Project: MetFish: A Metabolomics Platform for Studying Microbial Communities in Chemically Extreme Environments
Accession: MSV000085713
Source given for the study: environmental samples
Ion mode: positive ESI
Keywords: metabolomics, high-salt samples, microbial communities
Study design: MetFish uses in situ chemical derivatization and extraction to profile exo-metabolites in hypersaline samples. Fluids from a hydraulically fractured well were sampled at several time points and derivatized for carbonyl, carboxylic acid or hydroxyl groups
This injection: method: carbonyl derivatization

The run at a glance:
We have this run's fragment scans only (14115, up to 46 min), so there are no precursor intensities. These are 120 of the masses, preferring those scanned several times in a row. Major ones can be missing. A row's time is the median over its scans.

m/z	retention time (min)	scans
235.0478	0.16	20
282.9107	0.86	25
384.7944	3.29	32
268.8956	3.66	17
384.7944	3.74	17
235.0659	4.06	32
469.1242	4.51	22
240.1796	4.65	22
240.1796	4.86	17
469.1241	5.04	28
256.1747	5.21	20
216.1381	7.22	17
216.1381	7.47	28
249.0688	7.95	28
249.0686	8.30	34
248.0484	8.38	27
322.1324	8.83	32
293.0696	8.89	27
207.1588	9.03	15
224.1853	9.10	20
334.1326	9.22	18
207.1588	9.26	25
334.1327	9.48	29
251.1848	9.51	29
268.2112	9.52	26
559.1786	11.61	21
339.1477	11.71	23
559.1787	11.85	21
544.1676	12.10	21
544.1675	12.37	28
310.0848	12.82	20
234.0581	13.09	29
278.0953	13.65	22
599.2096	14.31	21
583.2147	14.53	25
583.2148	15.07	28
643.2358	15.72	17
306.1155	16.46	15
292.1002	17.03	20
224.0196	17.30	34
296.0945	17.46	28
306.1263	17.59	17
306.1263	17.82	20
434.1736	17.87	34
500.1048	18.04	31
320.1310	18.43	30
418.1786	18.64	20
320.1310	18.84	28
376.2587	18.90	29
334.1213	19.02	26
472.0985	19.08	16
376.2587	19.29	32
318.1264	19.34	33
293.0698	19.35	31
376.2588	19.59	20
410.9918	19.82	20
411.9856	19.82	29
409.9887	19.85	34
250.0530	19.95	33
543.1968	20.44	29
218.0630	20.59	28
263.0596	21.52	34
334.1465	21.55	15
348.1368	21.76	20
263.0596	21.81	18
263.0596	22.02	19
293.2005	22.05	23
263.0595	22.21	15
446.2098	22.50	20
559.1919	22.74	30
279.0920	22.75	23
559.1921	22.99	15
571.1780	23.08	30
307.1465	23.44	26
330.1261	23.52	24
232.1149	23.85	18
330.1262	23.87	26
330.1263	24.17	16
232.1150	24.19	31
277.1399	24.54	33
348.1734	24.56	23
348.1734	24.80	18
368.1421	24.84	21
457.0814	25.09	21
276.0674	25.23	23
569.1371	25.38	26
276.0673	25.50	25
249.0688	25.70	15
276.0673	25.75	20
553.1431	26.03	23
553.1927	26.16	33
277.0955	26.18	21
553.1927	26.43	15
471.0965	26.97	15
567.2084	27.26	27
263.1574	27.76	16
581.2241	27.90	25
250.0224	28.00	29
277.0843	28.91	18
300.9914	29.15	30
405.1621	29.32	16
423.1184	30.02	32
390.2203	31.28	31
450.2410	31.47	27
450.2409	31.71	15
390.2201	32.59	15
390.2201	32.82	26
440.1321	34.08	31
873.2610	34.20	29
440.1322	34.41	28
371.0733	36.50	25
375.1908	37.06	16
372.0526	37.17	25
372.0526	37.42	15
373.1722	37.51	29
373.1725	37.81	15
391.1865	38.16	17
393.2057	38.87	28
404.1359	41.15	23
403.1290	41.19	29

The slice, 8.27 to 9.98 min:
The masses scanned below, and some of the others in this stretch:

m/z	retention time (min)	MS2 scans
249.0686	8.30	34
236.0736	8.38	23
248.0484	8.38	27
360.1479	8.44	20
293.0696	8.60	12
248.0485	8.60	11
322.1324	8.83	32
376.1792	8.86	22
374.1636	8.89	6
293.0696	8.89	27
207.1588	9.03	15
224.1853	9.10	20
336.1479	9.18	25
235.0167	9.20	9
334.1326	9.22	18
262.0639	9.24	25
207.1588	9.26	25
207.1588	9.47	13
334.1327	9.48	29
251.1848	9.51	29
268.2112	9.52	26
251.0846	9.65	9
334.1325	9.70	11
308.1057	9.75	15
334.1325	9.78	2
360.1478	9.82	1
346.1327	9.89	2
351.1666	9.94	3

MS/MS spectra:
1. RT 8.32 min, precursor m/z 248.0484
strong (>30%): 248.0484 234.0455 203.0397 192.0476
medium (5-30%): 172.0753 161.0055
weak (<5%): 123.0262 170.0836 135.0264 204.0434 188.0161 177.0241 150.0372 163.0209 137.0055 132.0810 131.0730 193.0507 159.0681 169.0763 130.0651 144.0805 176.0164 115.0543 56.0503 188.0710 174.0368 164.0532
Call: Formula candidates: C11H10N3O2S+ 0.85. The first would be C11H9N3O2S as [M+H]+. Assuming C11H10N3O2S+: assigned ions: 192.0476 C10H10NOS+, 188.0161 C10H6NOS+, 172.0753 C11H10NO+, 163.0209 C9H7OS+, 161.0055 C9H5OS+, 150.0372 C8H8NS+, 137.0055 C7H5OS+, 135.0264 C8H7S+, 123.0262 C7H7S+.

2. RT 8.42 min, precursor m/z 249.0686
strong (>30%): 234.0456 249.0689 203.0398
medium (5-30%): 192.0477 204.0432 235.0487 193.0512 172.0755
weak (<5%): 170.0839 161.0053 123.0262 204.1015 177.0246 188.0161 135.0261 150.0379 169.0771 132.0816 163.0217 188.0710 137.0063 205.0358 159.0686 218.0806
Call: Ion C12H13N2O2S+, likely [M+H]+ of C12H12N2O2S; structure open.
Peaks:
  249.0689 precursor
  192.0477 C10H10NOS+ (loss of C2H3NO)
  172.0755 C11H10NO+ (loss of CH3NOS)

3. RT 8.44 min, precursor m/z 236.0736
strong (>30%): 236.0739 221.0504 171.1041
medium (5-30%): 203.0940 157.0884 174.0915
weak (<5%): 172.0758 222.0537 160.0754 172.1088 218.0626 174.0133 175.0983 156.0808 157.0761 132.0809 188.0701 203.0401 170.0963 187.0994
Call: [M+H]+ of C12H13NO2S; best candidate, uncertain: 5-(dimethylamino)naphthalene-1-sulfinic acid, CN(C)c1cccc2c(S(=O)O)cccc12. Class: Naphthalenes.
Peaks:
  218.0626 C12H12NOS+ (loss of H2O)
  172.0758 C11H10NO+ (loss of CH4OS)
  160.0754 C10H10NO+ (loss of C2H4OS)
Ranked candidates for C12H13NO2S [M+H]+:
  54% 5-(dimethylamino)naphthalene-1-sulfinic acid, CN(C)c1cccc2c(S(=O)O)cccc12
  46% not listed

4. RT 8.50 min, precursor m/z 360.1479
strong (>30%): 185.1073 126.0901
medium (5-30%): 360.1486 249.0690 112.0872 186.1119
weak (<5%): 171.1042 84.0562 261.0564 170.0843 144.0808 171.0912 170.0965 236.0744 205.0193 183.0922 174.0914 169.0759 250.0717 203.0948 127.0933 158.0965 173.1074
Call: No annotation.

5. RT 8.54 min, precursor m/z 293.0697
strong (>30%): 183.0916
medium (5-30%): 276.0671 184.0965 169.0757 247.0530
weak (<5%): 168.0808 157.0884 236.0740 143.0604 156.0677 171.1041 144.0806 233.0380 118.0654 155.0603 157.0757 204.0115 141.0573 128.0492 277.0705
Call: Ion C12H13N4O3S+, likely [M+H]+ of C12H12N4O3S; structure open. Much of the strong signal is not assigned to this ion.

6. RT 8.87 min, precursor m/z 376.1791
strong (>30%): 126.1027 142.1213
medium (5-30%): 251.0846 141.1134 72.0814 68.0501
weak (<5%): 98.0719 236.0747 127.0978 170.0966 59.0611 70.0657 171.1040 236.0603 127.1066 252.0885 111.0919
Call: Ion C18H26N5O2S+, likely [M+H]+ of C18H25N5O2S; structure open.
Peaks:
  251.0846 C12H15N2O2S+
  141.1134 C6H13N4+
  126.1027 C6H12N3+
  98.0719 C4H8N3+
  72.0814 C4H10N+
  68.0501 C4H6N+

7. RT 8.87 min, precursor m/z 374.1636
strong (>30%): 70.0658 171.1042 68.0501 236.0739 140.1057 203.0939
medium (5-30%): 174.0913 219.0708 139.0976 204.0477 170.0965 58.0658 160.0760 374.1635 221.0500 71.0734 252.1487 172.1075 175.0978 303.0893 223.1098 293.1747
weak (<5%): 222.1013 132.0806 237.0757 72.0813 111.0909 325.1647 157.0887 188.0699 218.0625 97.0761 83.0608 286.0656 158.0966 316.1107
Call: Ion formula probably C18H24N5O2S+.
Peaks:
  374.1635 precursor
  303.0893 C14H15N4O2S+ (loss of C4H9N)
  293.1747 C18H21N4+ (loss of H3NO2S)
  221.0500 C9H9N4OS+
  219.0708 C10H11N4S+
  204.0477 C11H10NOS+
  203.0939 C10H11N4O+
  175.0978 C9H11N4+
  170.0965 C12H12N+
  160.0760 C10H10NO+
  139.0976 C6H11N4+
  70.0658 C4H8N+
  68.0501 C4H6N+
  58.0658 C3H8N+

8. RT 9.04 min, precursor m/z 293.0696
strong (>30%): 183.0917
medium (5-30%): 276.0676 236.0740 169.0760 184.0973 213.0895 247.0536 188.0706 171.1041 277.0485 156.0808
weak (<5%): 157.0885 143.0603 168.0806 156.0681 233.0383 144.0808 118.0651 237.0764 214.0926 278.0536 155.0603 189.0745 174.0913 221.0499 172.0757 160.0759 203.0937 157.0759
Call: Ion C12H13N4O3S+, likely [M+H]+ of C12H12N4O3S; structure open. Much of the strong signal is not assigned to this ion.

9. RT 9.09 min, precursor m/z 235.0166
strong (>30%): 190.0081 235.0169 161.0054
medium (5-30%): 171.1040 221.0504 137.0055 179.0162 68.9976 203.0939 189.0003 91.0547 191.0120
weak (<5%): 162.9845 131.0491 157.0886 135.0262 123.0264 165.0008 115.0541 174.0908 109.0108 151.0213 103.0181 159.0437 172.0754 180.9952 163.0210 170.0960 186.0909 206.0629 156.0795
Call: Ion formula probably C10H7N2O3S+.

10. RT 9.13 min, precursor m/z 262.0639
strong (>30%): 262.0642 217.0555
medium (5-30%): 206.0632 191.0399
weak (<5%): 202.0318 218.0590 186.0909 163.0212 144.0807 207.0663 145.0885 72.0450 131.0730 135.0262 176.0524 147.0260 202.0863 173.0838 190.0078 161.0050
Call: Formula candidates: C12H12N3O2S+ 0.88. The first would be C12H11N3O2S as [M+H]+. Assuming C12H12N3O2S+: fragments: 206.0632 C11H12NOS+, 202.0318 C11H8NOS+, 186.0909 C12H12NO+, 163.0212 C9H7OS+, 144.0807 C10H10N+.

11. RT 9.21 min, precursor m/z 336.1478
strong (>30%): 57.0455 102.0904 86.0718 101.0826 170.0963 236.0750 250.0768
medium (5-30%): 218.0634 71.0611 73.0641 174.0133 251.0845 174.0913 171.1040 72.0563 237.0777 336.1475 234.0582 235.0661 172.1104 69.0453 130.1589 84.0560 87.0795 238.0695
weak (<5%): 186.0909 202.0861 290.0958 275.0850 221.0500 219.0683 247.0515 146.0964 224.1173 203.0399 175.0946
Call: Ion formula probably C15H22N5O2S+.
Peaks:
  336.1475 precursor
  251.0845 C12H15N2O2S+ (loss of C3H7N3)
  250.0768 C10H12N5OS+ (loss of C5H10O)
  235.0661 C10H11N4OS+
  234.0582 C12H12NO2S+
  218.0634 C12H12NOS+
  202.0861 C12H12NO2+
  186.0909 C12H12NO+
  172.1104 C7H14N3O2+
  170.0963 C12H12N+
  86.0718 C3H8N3+
  84.0560 C3H6N3+
  73.0641 C4H9O+
  71.0611 C3H7N2+
  69.0453 C3H5N2+
  57.0455 C2H5N2+

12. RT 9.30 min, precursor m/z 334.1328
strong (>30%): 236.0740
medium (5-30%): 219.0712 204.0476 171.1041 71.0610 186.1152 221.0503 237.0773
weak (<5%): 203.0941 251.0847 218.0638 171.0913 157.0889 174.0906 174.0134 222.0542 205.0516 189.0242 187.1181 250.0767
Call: Fragments with one fitting formula: 71.0610 C3H7N2+. Formula candidates: C15H20N5O2S+ 0.21.

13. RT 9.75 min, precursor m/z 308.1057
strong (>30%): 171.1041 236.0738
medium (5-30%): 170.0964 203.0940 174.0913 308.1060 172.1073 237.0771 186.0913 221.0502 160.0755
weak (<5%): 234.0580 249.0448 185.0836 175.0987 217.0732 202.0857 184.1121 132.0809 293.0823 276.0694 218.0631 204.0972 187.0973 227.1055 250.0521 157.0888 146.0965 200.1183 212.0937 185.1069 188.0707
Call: Ion C14H18N3O3S+, likely [M+H]+ of C14H17N3O3S; structure open. Class: Naphthalenes.
Peaks:
  308.1060 precursor
  234.0580 C12H12NO2S+ (loss of C2H6N2O)
  186.0913 C12H12NO+
  170.0964 C12H12N+
  160.0755 C10H10NO+
Ranked candidates for C14H17N3O3S [M+H]+:
  13% CC(=O)NNS(=O)(=O)c1cccc2c(N(C)C)cccc12 (in silico)
  4% CN(C)c1cccc2c(S(=O)(=O)NCC(N)=O)cccc12
  83% not listed

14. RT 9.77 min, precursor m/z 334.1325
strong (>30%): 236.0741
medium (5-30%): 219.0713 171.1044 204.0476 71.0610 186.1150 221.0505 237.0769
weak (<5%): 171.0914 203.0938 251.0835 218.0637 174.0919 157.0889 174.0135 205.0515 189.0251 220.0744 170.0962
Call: Fragments with one fitting formula: 71.0610 C3H7N2+. Formula candidates: C15H20N5O2S+ 0.27.

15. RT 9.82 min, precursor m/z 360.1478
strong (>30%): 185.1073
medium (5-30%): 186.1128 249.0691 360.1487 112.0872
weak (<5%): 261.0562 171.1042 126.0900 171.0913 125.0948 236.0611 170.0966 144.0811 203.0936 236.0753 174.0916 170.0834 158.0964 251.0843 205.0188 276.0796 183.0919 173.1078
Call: Formula candidates: C14H27NNaO6S+ 0.65. The first would be C14H27NO6S as [M+Na]+.

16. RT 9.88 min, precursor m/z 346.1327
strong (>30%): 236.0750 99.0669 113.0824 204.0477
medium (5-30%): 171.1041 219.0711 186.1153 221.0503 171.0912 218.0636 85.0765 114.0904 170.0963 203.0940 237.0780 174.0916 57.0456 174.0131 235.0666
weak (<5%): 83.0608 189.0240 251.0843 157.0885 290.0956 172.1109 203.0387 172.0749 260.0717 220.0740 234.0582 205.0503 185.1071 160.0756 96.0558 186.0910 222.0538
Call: Fragments with one fitting formula: 85.0765 C4H9N2+, 57.0456 C2H5N2+. Formula candidates: C16H20N5O2S+ 0.24.

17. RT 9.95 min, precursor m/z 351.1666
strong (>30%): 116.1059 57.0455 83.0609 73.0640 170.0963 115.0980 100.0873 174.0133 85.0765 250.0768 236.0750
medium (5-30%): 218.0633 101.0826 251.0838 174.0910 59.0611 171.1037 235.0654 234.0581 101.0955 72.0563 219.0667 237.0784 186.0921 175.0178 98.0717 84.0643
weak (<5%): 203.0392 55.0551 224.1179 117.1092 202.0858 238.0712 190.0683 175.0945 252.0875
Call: Fragments with one fitting formula: 85.0765 C4H9N2+, 59.0611 C2H7N2+, 57.0455 C2H5N2+.

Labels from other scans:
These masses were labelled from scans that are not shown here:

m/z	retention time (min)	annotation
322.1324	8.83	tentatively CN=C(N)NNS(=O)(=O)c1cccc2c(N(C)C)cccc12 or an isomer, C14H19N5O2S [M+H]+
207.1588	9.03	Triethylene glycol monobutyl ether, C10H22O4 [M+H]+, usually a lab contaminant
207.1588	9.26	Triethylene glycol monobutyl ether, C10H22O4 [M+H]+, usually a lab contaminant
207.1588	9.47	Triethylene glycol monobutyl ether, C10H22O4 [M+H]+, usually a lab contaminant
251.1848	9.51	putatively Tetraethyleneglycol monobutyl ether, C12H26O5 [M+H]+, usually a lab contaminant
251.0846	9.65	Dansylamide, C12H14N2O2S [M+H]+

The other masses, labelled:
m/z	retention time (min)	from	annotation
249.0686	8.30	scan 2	probably C12H12N2O2S [M+H]+
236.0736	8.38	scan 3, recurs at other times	tentatively 5-(dimethylamino)naphthalene-1-sulfinic acid, C12H13NO2S [M+H]+ (perhaps background, or a peak's tail)
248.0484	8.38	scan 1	unassigned
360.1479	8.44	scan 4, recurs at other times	unassigned (perhaps background, or a peak's tail)
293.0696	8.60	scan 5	probably C12H12N4O3S [M+H]+ (the spectrum may be mixed)
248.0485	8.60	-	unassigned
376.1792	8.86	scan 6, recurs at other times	probably C18H25N5O2S [M+H]+ (perhaps background, or a peak's tail)
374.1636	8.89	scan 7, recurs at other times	tentatively C18H24N5O2S+ (perhaps background, or a peak's tail)
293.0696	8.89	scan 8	probably C12H12N4O3S [M+H]+ (the spectrum may be mixed)
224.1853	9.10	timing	probably [M+NH4]+ of the molecule that gives 207.1588 (Triethylene glycol monobutyl ether), usually a lab contaminant
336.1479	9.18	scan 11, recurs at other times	tentatively C15H22N5O2S+ (perhaps background, or a peak's tail)
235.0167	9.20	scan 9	tentatively C10H7N2O3S+
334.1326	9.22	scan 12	unassigned
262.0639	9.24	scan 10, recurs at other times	unassigned (perhaps background, or a peak's tail)
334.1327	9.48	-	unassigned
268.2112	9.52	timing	probably [M+NH4]+ of the molecule that gives 251.1848 (putatively Tetraethyleneglycol monobutyl ether), usually a lab contaminant
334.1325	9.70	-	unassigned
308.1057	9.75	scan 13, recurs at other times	probably C14H17N3O3S [M+H]+ (perhaps background, or a peak's tail)
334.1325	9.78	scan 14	unassigned
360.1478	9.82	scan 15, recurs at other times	unassigned (perhaps background, or a peak's tail)
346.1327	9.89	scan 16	unassigned
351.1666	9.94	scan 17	unassigned

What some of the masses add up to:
- At 9.03 min, 2 masses probably come from one molecule, Triethylene glycol monobutyl ether (C10H22O4), usually a lab contaminant: 207.1588 [M+H]+ and 224.1853 [M+NH4]+.
- At 9.51 min, 2 masses probably come from one molecule, putatively Tetraethyleneglycol monobutyl ether (C12H26O5), usually a lab contaminant: 251.1848 [M+H]+ and 268.2112 [M+NH4]+.